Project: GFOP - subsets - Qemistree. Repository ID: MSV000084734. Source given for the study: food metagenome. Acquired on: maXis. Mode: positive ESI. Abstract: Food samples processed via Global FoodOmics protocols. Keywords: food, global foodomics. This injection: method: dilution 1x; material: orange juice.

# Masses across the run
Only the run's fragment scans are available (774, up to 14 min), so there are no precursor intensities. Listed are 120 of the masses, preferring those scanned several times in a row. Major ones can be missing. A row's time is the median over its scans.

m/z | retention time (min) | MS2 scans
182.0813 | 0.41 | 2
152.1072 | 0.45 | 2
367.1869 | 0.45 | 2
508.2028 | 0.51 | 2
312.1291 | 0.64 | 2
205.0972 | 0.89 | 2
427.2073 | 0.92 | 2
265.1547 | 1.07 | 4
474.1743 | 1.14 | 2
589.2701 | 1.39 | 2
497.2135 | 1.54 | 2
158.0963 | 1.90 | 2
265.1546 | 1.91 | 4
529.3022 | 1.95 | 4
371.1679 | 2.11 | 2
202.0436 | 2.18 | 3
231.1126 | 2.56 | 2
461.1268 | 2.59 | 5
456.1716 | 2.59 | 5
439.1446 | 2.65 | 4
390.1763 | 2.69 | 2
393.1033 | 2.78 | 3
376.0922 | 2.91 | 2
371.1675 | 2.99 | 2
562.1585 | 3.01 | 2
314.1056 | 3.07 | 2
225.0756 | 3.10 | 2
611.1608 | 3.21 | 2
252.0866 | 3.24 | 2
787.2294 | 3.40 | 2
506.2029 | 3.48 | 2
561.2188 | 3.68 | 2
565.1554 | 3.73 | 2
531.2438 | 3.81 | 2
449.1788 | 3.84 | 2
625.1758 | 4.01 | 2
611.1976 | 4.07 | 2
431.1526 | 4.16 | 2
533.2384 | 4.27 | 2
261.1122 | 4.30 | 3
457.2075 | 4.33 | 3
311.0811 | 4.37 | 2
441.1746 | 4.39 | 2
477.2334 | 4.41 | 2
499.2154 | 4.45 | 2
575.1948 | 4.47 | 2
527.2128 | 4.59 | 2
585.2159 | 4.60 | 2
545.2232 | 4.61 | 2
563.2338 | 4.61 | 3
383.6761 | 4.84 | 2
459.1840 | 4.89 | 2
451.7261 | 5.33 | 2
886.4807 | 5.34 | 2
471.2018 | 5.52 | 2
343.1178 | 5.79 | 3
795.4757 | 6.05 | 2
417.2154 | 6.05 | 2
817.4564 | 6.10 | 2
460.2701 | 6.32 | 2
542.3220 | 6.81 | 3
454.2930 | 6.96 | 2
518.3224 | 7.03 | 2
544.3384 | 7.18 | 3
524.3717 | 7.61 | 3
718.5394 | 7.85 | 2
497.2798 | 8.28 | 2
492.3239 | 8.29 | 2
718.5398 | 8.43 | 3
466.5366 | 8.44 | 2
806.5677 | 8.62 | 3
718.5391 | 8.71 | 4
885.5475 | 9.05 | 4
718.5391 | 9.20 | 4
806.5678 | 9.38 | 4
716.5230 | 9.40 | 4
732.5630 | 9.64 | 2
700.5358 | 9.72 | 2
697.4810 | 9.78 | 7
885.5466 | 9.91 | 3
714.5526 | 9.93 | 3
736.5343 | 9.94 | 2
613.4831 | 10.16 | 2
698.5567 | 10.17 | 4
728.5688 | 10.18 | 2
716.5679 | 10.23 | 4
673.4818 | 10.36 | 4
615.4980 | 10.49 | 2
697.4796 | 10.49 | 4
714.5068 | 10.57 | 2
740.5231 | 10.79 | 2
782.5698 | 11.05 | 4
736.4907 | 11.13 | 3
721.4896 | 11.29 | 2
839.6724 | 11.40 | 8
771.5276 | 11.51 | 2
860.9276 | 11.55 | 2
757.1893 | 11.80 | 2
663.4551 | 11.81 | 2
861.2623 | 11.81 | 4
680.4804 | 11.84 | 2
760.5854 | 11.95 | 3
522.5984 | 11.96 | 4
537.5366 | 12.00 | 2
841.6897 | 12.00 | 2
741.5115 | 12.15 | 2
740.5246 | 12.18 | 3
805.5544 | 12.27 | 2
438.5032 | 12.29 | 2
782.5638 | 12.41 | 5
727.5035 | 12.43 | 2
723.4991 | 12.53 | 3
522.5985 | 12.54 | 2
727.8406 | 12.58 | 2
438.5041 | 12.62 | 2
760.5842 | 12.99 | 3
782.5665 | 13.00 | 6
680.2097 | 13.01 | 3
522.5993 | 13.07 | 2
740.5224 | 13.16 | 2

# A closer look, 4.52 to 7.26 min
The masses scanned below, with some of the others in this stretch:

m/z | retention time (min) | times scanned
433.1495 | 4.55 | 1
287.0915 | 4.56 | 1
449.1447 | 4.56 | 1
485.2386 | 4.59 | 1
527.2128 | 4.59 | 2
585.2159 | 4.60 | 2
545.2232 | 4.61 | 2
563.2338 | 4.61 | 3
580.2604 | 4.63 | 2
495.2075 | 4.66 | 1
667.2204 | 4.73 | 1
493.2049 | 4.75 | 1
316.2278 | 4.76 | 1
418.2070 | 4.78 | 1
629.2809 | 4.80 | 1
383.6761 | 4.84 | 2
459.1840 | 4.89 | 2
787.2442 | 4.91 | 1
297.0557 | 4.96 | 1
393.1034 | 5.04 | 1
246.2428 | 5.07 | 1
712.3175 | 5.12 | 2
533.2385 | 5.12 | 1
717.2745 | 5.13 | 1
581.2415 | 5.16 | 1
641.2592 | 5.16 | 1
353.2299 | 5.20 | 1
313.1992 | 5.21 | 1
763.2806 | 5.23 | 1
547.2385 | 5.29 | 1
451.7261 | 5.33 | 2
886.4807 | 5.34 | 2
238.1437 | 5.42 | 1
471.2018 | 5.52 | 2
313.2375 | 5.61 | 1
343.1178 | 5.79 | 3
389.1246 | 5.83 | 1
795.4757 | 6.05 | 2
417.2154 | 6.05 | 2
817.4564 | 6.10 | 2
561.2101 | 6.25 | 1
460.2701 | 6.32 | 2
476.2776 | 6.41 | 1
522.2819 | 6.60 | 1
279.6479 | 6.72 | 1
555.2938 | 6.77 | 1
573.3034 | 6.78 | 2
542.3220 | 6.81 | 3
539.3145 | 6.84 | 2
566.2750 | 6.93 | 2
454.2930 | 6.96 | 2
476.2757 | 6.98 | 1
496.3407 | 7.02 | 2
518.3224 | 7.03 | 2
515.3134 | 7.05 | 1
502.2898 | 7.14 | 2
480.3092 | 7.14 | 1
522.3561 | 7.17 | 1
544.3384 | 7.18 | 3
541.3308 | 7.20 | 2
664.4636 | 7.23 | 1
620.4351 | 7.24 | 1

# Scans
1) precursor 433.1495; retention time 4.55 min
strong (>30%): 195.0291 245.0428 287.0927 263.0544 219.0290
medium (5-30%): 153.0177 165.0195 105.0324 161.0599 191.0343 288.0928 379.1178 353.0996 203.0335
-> C22H25O9+; most likely C22H24O9 as [M+H]+. No structure assigned. Confidence 0.95. Class: Flavonoids.
Candidates for C22H24O9 [M+H]+, with the chance of each:
- Isosakuranetin 7-O-rhamnoside, COc1ccc(C2CC(=O)c3c(O)cc(OC4OC(C)C(O)C(O)C4O)cc3O2)cc1 (0.06)
- COc1ccc(C2CC(=O)c3c(O)cc(O)c(C4OC(C)C(O)C(O)C4O)c3O2)cc1 (in silico) (0.04)
- none of these (0.90)
Annotated peaks:
- m/z 379.1178 C22H19O6+ (3 H2O lost)
- m/z 263.0544 C13H11O6+
- m/z 219.0290 C11H7O5+
- m/z 203.0335 C11H7O4+
- m/z 195.0291 C9H7O5+
- m/z 191.0343 C10H7O4+
- m/z 161.0599 C10H9O2+
- m/z 153.0177 C7H5O4+

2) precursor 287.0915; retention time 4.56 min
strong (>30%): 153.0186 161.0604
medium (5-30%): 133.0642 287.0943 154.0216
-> [M+H]+, C16H14O5, COc1ccc(C2CC(=O)c3c(O)cc(O)cc3O2)cc1, isosakuranetin [level 2].
Annotated peaks:
- m/z 287.0943 C16H15O5+ (precursor)
- m/z 161.0604 C10H9O2+
- m/z 153.0186 C7H5O4+
- m/z 133.0642 C9H9O+

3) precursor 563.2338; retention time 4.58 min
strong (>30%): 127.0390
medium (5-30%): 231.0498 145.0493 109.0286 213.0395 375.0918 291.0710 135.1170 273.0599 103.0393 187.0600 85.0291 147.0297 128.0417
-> C25H39O14+; most likely C25H38O14 as [M+H]+. No structure assigned. Confidence 0.95.
Annotated peaks:
- m/z 375.0918 C15H19O11+
- m/z 291.0710 C11H15O9+
- m/z 273.0599 C11H13O8+
- m/z 231.0498 C9H11O7+
- m/z 213.0395 C9H9O6+
- m/z 187.0600 C8H11O5+
- m/z 147.0297 C5H7O5+
- m/z 145.0493 C6H9O4+
- m/z 135.1170 C10H15+
- m/z 127.0390 C6H7O3+
- m/z 109.0286 C6H5O2+
- m/z 103.0393 C4H7O3+
- m/z 85.0291 C4H5O2+

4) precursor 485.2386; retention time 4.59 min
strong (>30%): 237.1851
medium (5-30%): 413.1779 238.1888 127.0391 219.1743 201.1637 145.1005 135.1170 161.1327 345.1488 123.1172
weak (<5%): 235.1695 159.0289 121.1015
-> C24H37O10+; most likely C24H36O10 as [M+H]+. No structure assigned. Confidence 0.96. Class: Prenol lipids.
Annotated peaks:
- m/z 237.1851 C15H25O2+
- m/z 235.1695 C15H23O2+
- m/z 219.1743 C15H23O+
- m/z 201.1637 C15H21+
- m/z 161.1327 C12H17+
- m/z 159.0289 C6H7O5+
- m/z 145.1005 C11H13+
- m/z 135.1170 C10H15+
- m/z 127.0391 C6H7O3+
- m/z 123.1172 C9H15+
- m/z 121.1015 C9H13+

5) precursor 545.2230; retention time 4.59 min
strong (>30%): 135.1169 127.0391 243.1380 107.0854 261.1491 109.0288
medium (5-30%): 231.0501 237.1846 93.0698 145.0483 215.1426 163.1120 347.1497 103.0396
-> Elutes with scan 3, and together they fit one molecule, C25H38O14, as [M+H]+ there and [M+H-H2O]+ here. That would make the ion C25H37O13+.
Annotated peaks:
- m/z 347.1497 C19H23O6+
- m/z 261.1491 C16H21O3+
- m/z 243.1380 C16H19O2+
- m/z 237.1846 C15H25O2+
- m/z 231.0501 C9H11O7+
- m/z 215.1426 C15H19O+
- m/z 163.1120 C11H15O+
- m/z 135.1169 C10H15+
- m/z 127.0391 C6H7O3+
- m/z 109.0288 C6H5O2+
- m/z 107.0854 C8H11+
- m/z 103.0396 C4H7O3+
- m/z 93.0698 C7H9+

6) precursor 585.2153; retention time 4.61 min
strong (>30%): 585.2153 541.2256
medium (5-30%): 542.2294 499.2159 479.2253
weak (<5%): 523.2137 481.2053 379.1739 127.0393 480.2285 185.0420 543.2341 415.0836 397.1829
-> Appears at about the same time as scan 3, and together they fit one molecule, C25H38O14, as [M+H]+ there and [M+Na]+ here. So this ion is probably C25H38NaO14+.
Annotated peaks:
- m/z 585.2153 C25H38NaO14+ (precursor)
- m/z 541.2256 C24H38NaO12+ (CO2 lost)
- m/z 523.2137 C24H36NaO11+ (CH2O3 lost)
- m/z 499.2159 C22H36NaO11+ (C3H2O3 lost)
- m/z 479.2253 C23H36NaO9+
- m/z 415.0836 C15H20NaO12+
- m/z 397.1829 C18H30NaO8+
- m/z 185.0420 C6H10NaO5+
- m/z 127.0393 C6H7O3+

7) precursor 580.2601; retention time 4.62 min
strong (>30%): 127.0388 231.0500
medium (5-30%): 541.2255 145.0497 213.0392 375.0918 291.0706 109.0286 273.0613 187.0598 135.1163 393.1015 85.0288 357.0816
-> Appears at about the same time as scan 3, and the two masses fit one molecule, C25H38O14, as [M+H]+ there and [M+NH4]+ here. So this ion is probably C25H42NO14+.
Annotated peaks:
- m/z 393.1015 C15H21O12+
- m/z 375.0918 C15H19O11+
- m/z 291.0706 C11H15O9+
- m/z 273.0613 C11H13O8+
- m/z 231.0500 C9H11O7+
- m/z 213.0392 C9H9O6+
- m/z 187.0598 C8H11O5+
- m/z 145.0497 C6H9O4+
- m/z 135.1163 C10H15+
- m/z 127.0388 C6H7O3+
- m/z 109.0286 C6H5O2+
- m/z 85.0288 C4H5O2+

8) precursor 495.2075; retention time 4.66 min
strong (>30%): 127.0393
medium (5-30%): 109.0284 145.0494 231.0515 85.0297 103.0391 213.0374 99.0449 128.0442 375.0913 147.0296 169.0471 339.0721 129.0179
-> Best ion formula, uncertain: C21H35O13+. This ion alone may not settle the call. Confidence 0.72.
Annotated peaks:
- m/z 147.0296 C5H7O5+
- m/z 145.0494 C6H9O4+
- m/z 129.0179 C5H5O4+
- m/z 127.0393 C6H7O3+
- m/z 109.0284 C6H5O2+
- m/z 103.0391 C4H7O3+
- m/z 99.0449 C5H7O2+

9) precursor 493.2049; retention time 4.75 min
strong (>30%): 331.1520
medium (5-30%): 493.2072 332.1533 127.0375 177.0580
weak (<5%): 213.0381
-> Best ion formula, uncertain: C23H34NaO10+. Confidence 0.90.
Annotated peaks:
- m/z 493.2072 C23H34NaO10+ (precursor)
- m/z 331.1520 C17H24NaO5+
- m/z 127.0375 C4H8NaO3+

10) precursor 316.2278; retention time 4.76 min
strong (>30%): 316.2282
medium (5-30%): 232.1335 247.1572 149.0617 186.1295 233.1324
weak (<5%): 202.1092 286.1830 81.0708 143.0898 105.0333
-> The ion is C20H30NO2+. A better scan would help confirm this.

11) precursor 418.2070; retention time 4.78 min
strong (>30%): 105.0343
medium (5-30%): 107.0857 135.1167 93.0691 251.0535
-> C19H32NO9+; most likely C19H28O9 as [M+NH4]+. No structure assigned. Confidence 0.87. Class: Prenol lipids. A better scan would help confirm this.
Annotated peaks:
- m/z 135.1167 C10H15+
- m/z 107.0857 C8H11+
- m/z 105.0343 C7H5O+
- m/z 93.0691 C7H9+

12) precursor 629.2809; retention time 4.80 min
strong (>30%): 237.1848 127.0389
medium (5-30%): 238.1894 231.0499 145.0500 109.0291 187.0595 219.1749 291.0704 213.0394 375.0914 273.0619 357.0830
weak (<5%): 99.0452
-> C30H45O14+; most likely C30H44O14 as [M+H]+. No structure assigned. Confidence 0.83.
Annotated peaks:
- m/z 375.0914 C15H19O11+
- m/z 357.0830 C15H17O10+
- m/z 291.0704 C11H15O9+
- m/z 237.1848 C15H25O2+
- m/z 231.0499 C9H11O7+
- m/z 219.1749 C15H23O+
- m/z 213.0394 C9H9O6+
- m/z 187.0595 C8H11O5+
- m/z 145.0500 C6H9O4+
- m/z 127.0389 C6H7O3+
- m/z 109.0291 C6H5O2+

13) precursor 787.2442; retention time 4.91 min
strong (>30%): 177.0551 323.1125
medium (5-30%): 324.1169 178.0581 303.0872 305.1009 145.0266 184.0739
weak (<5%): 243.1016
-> The ion is C38H43O18+. Confidence 0.98. Class: Flavonoids.
Annotated peaks:
- m/z 323.1125 C16H19O7+
- m/z 305.1009 C16H17O6+
- m/z 303.0872 C16H15O6+
- m/z 243.1016 C15H15O3+
- m/z 177.0551 C10H9O3+

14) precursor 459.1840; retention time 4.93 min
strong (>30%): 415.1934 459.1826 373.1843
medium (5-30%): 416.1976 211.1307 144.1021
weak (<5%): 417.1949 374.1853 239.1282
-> C19H32NaO11+; most likely C19H32O11 as [M+Na]+. No structure assigned. Confidence 0.91.
Annotated peaks:
- m/z 459.1826 C19H32NaO11+ (precursor)
- m/z 415.1934 C18H32NaO9+ (CO2 lost)
- m/z 373.1843 C16H30NaO8+ (C3H2O3 lost)
- m/z 239.1282 C13H19O4+
- m/z 211.1307 C10H20NaO3+

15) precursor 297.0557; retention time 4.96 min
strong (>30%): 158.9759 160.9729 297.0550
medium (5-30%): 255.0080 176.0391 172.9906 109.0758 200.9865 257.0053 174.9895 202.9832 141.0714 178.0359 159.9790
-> [M+H]+, C14H14Cl2N2O, C=CCOC(Cn1ccnc1)c1ccc(Cl)cc1Cl, imazalil [level 2]. Compound class: Benzenoids > Benzene and substituted derivatives.
Annotated peaks:
- m/z 297.0550 C14H15Cl2N2O+ (precursor)
- m/z 255.0080 C11H9Cl2N2O+ (C3H6 lost)
- m/z 200.9865 C9H7Cl2O+ (C5H8N2 lost)
- m/z 176.0391 C11H9Cl+•
- m/z 158.9759 C7H5Cl2+
- m/z 109.0758 C6H9N2+

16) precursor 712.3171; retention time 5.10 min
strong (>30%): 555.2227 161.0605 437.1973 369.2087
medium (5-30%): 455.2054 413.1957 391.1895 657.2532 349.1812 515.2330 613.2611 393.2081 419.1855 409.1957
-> Best ion formula, uncertain: C34H50NO15+. Confidence 0.80.
Annotated peaks:
- m/z 515.2330 C21H39O14+
- m/z 455.2054 C26H31O7+
- m/z 413.1957 C24H29O6+
- m/z 391.1895 C25H27O4+
- m/z 369.2087 C26H27NO+•
- m/z 349.1812 C23H25O3+
- m/z 161.0605 C10H9O2+

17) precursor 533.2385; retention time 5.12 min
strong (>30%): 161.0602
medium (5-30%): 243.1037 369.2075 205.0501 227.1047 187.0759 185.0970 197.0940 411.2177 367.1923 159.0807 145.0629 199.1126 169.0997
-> [M+H]+ of C28H36O10; a weak lead is Nomilinic acid, CC(=O)OC(CC(=O)O)C1(C)C(C(C)(C)O)CC(=O)C2(C)C1CCC1(C)C(c3ccoc3)OC(=O)C3OC312 or something close to it. Confidence 0.51.
Candidates for C28H36O10 [M+H]+, with the chance of each:
- Nomilinic acid, CC(=O)OC(CC(=O)O)C1(C)C(C(C)(C)O)CC(=O)C2(C)C1CCC1(C)C(c3ccoc3)OC(=O)C3OC312 (0.29)
- CC(=O)OC(C)(C)C1C(=O)CC2(C)C(CCC3(C)C(c4ccoc4)OC(=O)C4OC432)C1(C)C(O)CC(=O)O (0.06)
- CC(=O)OC1CC2C(C)(C)OC(=O)CC(O)C2(C)C2C(O)CC3(C)C(c4ccoc4)OC(=O)C4OC43C12C (0.05)
- none of these (0.60)
Annotated peaks:
- m/z 411.2177 C25H31O5+
- m/z 369.2075 C23H29O4+
- m/z 205.0501 C11H9O4+
- m/z 199.1126 C14H15O+
- m/z 187.0759 C12H11O2+
- m/z 185.0970 C13H13O+
- m/z 161.0602 C10H9O2+
- m/z 159.0807 C11H11O+

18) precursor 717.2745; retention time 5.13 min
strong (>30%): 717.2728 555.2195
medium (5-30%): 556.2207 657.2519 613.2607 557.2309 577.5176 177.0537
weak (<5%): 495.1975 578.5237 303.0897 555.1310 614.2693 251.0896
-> C34H46NaO15+; most likely C34H46O15 as [M+Na]+. No structure assigned. Confidence 0.95.
Candidates for C34H46O15 [M+Na]+, with the chance of each:
- Nomilin glucoside, CC(=O)OC1CC(=O)OC(C)(C)C2CC(=O)C3(C)C(CCC(C)(C(OC4OC(CO)C(O)C(O)C4O)c4ccoc4)C34OC4C(=O)O)C12C (0.23)
- CC(=O)OC(CC(=O)O)C1(C)C(C(C)(C)OC2OC(CO)C(O)C(O)C2O)CC(=O)C2(C)C1CCC1(C)C(c3ccoc3)OC(=O)C3OC312 (0.04)
- none of these (0.73)
Annotated peaks:
- m/z 717.2728 C34H46NaO15+ (precursor)
- m/z 657.2519 C32H42NaO13+ (C2H4O2 lost)
- m/z 613.2607 C31H42NaO11+
- m/z 555.2195 C28H36NaO10+
- m/z 555.1310 C22H28NaO15+
- m/z 495.1975 C26H32NaO8+
- m/z 251.0896 C11H16NaO5+
- m/z 177.0537 C10H9O3+

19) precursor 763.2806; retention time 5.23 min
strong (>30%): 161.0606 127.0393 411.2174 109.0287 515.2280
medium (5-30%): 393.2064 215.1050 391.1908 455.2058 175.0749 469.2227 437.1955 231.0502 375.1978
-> C37H47O17+; most likely C37H46O17 as [M+H]+. No structure assigned. Confidence 0.77.
Annotated peaks:
- m/z 515.2280 C28H35O9+
- m/z 469.2227 C27H33O7+
- m/z 455.2058 C26H31O7+
- m/z 437.1955 C26H29O6+
- m/z 411.2174 C25H31O5+
- m/z 393.2064 C25H29O4+
- m/z 391.1908 C25H27O4+
- m/z 231.0502 C9H11O7+
- m/z 175.0749 C11H11O2+
- m/z 161.0606 C10H9O2+
- m/z 127.0393 C6H7O3+
- m/z 109.0287 C6H5O2+

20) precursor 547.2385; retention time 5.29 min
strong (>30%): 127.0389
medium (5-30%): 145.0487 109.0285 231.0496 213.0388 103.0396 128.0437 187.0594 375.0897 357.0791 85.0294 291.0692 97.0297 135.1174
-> The ion is C25H39O13+. Confidence 0.97.
Annotated peaks:
- m/z 231.0496 C9H11O7+
- m/z 213.0388 C9H9O6+
- m/z 187.0594 C8H11O5+
- m/z 145.0487 C6H9O4+
- m/z 135.1174 C10H15+
- m/z 127.0389 C6H7O3+
- m/z 109.0285 C6H5O2+
- m/z 103.0396 C4H7O3+

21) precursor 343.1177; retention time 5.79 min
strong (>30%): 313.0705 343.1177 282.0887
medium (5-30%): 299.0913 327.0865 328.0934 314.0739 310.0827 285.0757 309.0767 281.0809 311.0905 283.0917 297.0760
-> Scutellarein tetramethyl ether, C19H18O6, [M+H]+, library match (level 2). SMILES c1cc(-c2cc(=O)c3c(OC)c(OC)c(OC)cc3o2)ccc1OC.
Annotated peaks:
- m/z 343.1177 C19H19O6+ (precursor)
- m/z 328.0934 C18H16O6+•
- m/z 327.0865 C18H15O6+ (CH4 lost)
- m/z 313.0705 C17H13O6+ (C2H6 lost)
- m/z 311.0905 C18H15O5+ (CH4O lost)
- m/z 310.0827 C18H14O5+•
- m/z 309.0767 C18H13O5+
- m/z 299.0913 C17H15O5+ (C2H4O lost)
- m/z 297.0760 C17H13O5+ (C2H6O lost)
- m/z 285.0757 C16H13O5+ (C3H6O lost)
- m/z 282.0887 C17H14O4+•
- m/z 281.0809 C17H13O4+ (C2H6O2 lost)

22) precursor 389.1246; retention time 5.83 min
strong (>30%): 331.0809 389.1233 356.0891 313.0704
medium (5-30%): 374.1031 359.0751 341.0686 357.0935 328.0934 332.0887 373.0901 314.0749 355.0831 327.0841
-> Artemetin, COc1ccc(-c2oc3cc(OC)c(OC)c(O)c3c(=O)c2OC)cc1OC or a close isomer (C20H20O8, [M+H]+). Confidence 1.00. Class: Flavonoids.
Candidates for C20H20O8 [M+H]+, with the chance of each:
- Artemetin, COc1ccc(-c2oc3cc(OC)c(OC)c(O)c3c(=O)c2OC)cc1OC (0.22)
- none of these (0.78)
Annotated peaks:
- m/z 389.1233 C20H21O8+ (precursor)
- m/z 359.0751 C18H15O8+ (C2H6 lost)
- m/z 356.0891 C19H16O7+•
- m/z 332.0887 C17H16O7+•
- m/z 331.0809 C17H15O7+ (C3H6O lost)
- m/z 328.0934 C18H16O6+•
- m/z 313.0704 C17H13O6+ (C3H8O2 lost)

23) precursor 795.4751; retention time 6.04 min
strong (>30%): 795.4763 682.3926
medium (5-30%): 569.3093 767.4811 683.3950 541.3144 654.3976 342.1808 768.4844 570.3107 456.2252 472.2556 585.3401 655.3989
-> C41H63N8O8+; most likely C41H62N8O8 as [M+H]+. No structure assigned. Confidence 1.00. Class: Carboxylic acids and derivatives.
Candidates for C41H62N8O8 [M+H]+, with the chance of each:
- CC(C)CC1N=C(O)C(CC(C)C)N=C(O)C(CC(C)C)N=C(O)CN=C(O)CN=C(O)C(Cc2ccccc2)N=C(O)C2CCCN2C(=O)C2CCCN2C1=O (0.20)
- CCC(C)C1N=C(O)C(CC(C)C)N=C(O)C(CC(C)C)N=C(O)CN=C(O)CN=C(O)C(Cc2ccccc2)N=C(O)C2CCCN2C(=O)C2CCCN2C1=O (in silico) (0.05)
- CCC(C)C1N=C(O)C(CC(C)C)N=C(O)CN=C(O)CN=C(O)C(Cc2ccccc2)N=C(O)C2CCCN2C(=O)C2CCCN2C(=O)C(CC(C)C)N=C1O (in silico) (0.05)
- CCC(C)C1N=C(O)CN=C(O)CN=C(O)C(Cc2ccccc2)N=C(O)C2CCCN2C(=O)C2CCCN2C(=O)C(CC(C)C)N=C(O)C(CC(C)C)N=C1O (in silico) (0.03)
- none of these (0.67)
Annotated peaks:
- m/z 795.4763 C41H63N8O8+ (precursor)
- m/z 767.4811 C40H63N8O7+ (CO lost)
- m/z 682.3926 C35H52N7O7+
- m/z 472.2556 C24H34N5O5+
- m/z 456.2252 C23H30N5O5+
- m/z 342.1808 C19H24N3O3+

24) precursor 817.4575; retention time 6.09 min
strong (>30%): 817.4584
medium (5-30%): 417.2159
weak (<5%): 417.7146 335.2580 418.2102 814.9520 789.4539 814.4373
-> Comes out with scan 23, and together they fit one molecule, C41H62N8O8, as [M+H]+ there and [M+Na]+ here. So this ion is probably C41H62N8NaO8+.
Annotated peaks:
- m/z 817.4584 C41H62N8NaO8+ (precursor)
- m/z 335.2580 C21H35O3+

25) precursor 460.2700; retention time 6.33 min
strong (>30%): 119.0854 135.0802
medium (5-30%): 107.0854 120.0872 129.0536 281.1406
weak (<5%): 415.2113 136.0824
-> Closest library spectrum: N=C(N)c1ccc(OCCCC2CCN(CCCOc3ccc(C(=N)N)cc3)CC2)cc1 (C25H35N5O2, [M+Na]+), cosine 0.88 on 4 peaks; too weak to name it. Low-mass fragments fit 135.0802 C9H11O+, 119.0854 C9H11+, 107.0854 C8H11+.

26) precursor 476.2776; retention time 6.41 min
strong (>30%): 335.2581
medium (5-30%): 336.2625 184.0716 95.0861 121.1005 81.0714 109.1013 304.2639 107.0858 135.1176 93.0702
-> The ion is C23H43NO7P+. Confidence 1.00. Class: Glycerophospholipids.
Annotated peaks:
- m/z 335.2581 C21H35O3+
- m/z 304.2639 C20H34NO+
- m/z 135.1176 C10H15+
- m/z 121.1005 C9H13+
- m/z 109.1013 C8H13+
- m/z 107.0858 C8H11+
- m/z 95.0861 C7H11+
- m/z 93.0702 C7H9+

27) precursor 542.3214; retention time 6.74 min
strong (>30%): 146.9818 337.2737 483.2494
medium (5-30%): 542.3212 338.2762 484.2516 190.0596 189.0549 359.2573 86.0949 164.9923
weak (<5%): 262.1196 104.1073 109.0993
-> C26H50NNaO7P+; most likely C26H50NO7P as [M+Na]+. No structure assigned. Confidence 0.99. Class: Glycerophospholipids.
Annotated peaks:
- m/z 542.3212 C26H50NNaO7P+ (precursor)
- m/z 483.2494 C23H41NaO7P+ (C3H9N lost)
- m/z 337.2737 C21H37O3+
- m/z 190.0596 C5H14NNaO3P+
- m/z 189.0549 C11H9O3+
- m/z 164.9923 C2H7NaO5P+
- m/z 146.9818 C2H5NaO4P+
- m/z 104.1073 C5H14NO+

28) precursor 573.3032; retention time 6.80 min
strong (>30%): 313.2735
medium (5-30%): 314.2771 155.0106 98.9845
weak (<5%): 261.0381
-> Likely the lipid LPI 16:0 (C25H49O12P, [M+H]+). Confidence 0.90.
Annotated peaks:
- m/z 313.2735 C19H37O3+
- m/z 261.0381 C6H14O9P+
- m/z 155.0106 C3H8O5P+
- m/z 98.9845 H4O4P+

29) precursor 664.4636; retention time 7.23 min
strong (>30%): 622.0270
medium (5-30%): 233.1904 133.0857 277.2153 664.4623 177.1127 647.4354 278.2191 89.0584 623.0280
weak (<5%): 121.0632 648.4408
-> Best ion formula, uncertain: C34H66NO11+. The call may need more than this one scan.

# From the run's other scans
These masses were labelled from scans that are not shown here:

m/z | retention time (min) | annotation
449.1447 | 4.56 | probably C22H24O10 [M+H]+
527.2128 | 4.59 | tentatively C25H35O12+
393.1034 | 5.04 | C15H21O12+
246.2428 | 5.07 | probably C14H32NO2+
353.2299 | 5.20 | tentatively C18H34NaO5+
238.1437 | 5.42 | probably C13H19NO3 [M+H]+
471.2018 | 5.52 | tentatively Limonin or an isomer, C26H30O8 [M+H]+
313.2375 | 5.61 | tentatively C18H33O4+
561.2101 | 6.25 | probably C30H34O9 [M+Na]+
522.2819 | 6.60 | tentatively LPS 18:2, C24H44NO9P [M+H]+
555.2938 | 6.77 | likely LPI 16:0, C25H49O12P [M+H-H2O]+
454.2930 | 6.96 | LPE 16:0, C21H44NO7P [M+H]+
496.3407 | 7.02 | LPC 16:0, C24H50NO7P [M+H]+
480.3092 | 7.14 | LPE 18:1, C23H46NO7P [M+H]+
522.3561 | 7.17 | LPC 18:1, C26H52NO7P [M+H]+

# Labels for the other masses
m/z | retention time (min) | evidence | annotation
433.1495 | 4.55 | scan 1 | probably C22H24O9 [M+H]+
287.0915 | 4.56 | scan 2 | putatively isosakuranetin, C16H14O5 [M+H]+
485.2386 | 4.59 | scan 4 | probably C24H36O10 [M+H]+
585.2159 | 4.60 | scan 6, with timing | probably [M+Na]+ of the molecule that gives 563.2338 (C25H38O14)
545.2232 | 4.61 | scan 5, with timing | probably [M+H-H2O]+ of the molecule that gives 563.2338 (C25H38O14)
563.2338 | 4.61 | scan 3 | probably C25H38O14 [M+H]+
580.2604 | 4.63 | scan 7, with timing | probably [M+NH4]+ of the molecule that gives 563.2338 (C25H38O14)
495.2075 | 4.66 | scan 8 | tentatively C21H35O13+
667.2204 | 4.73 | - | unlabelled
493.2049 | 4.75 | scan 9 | tentatively C23H34NaO10+
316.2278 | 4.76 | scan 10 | probably C20H30NO2+
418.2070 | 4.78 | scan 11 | probably C19H28O9 [M+NH4]+
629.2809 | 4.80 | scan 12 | probably C30H44O14 [M+H]+
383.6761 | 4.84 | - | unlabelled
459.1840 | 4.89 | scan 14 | probably C19H32O11 [M+Na]+
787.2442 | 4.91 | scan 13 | C38H43O18+
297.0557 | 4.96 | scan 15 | putatively imazalil, C14H14Cl2N2O [M+H]+
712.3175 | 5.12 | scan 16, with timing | probably [M+NH4]+ of the molecule that gives 717.2745 (C34H46O15)
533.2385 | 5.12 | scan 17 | tentatively Nomilinic acid or an isomer, C28H36O10 [M+H]+
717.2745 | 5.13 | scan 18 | probably C34H46O15 [M+Na]+
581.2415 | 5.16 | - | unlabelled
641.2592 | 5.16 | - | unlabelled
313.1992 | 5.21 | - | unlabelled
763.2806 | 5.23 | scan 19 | probably C37H46O17 [M+H]+
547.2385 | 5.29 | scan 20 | C25H39O13+
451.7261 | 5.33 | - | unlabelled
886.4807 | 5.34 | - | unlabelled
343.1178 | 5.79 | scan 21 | putatively Scutellarein tetramethyl ether, C19H18O6 [M+H]+
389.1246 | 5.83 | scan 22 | Artemetin or an isomer, C20H20O8 [M+H]+
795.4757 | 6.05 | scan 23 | probably C41H62N8O8 [M+H]+
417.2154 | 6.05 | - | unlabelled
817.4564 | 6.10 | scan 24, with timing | probably [M+Na]+ of the molecule that gives 795.4757 (C41H62N8O8)
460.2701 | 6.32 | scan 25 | unlabelled
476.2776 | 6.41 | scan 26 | C23H43NO7P+
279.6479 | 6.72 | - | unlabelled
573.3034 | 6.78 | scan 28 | likely LPI 16:0, C25H49O12P [M+H]+
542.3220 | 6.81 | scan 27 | probably C26H50NO7P [M+Na]+
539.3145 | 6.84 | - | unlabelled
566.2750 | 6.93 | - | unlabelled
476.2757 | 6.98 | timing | probably [M+Na]+ of the molecule that gives 454.2930 (LPE 16:0)
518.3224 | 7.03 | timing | probably [M+Na]+ of the molecule that gives 496.3407 (LPC 16:0)
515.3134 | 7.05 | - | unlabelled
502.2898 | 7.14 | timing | probably [M+Na]+ of the molecule that gives 480.3092 (LPE 18:1)
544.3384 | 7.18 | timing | probably [M+Na]+ of the molecule that gives 522.3561 (LPC 18:1)
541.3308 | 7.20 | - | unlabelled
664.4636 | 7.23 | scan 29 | tentatively C34H66NO11+
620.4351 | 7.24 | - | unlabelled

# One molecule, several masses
- At 4.61 min, 4 masses probably come from one molecule, C25H38O14: 563.2338 [M+H]+, 585.2159 [M+Na]+, 580.2604 [M+NH4]+ and 545.2232 [M+H-H2O]+.
- At 5.13 min, 2 masses probably come from one molecule, C34H46O15: 717.2745 [M+Na]+ and 712.3175 [M+NH4]+.
- At 6.05 min, 2 masses probably come from one molecule, C41H62N8O8: 795.4757 [M+H]+ and 817.4564 [M+Na]+.
- At 6.96 min, 2 masses probably come from one molecule, LPE 16:0 (C21H44NO7P): 454.2930 [M+H]+ and 476.2757 [M+Na]+.
- At 7.02 min, 2 masses probably come from one molecule, LPC 16:0 (C24H50NO7P): 496.3407 [M+H]+ and 518.3224 [M+Na]+.
- At 7.14 min, 2 masses probably come from one molecule, LPE 18:1 (C23H46NO7P): 480.3092 [M+H]+ and 502.2898 [M+Na]+.
- At 7.17 min, 2 masses probably come from one molecule, LPC 18:1 (C26H52NO7P): 522.3561 [M+H]+ and 544.3384 [M+Na]+.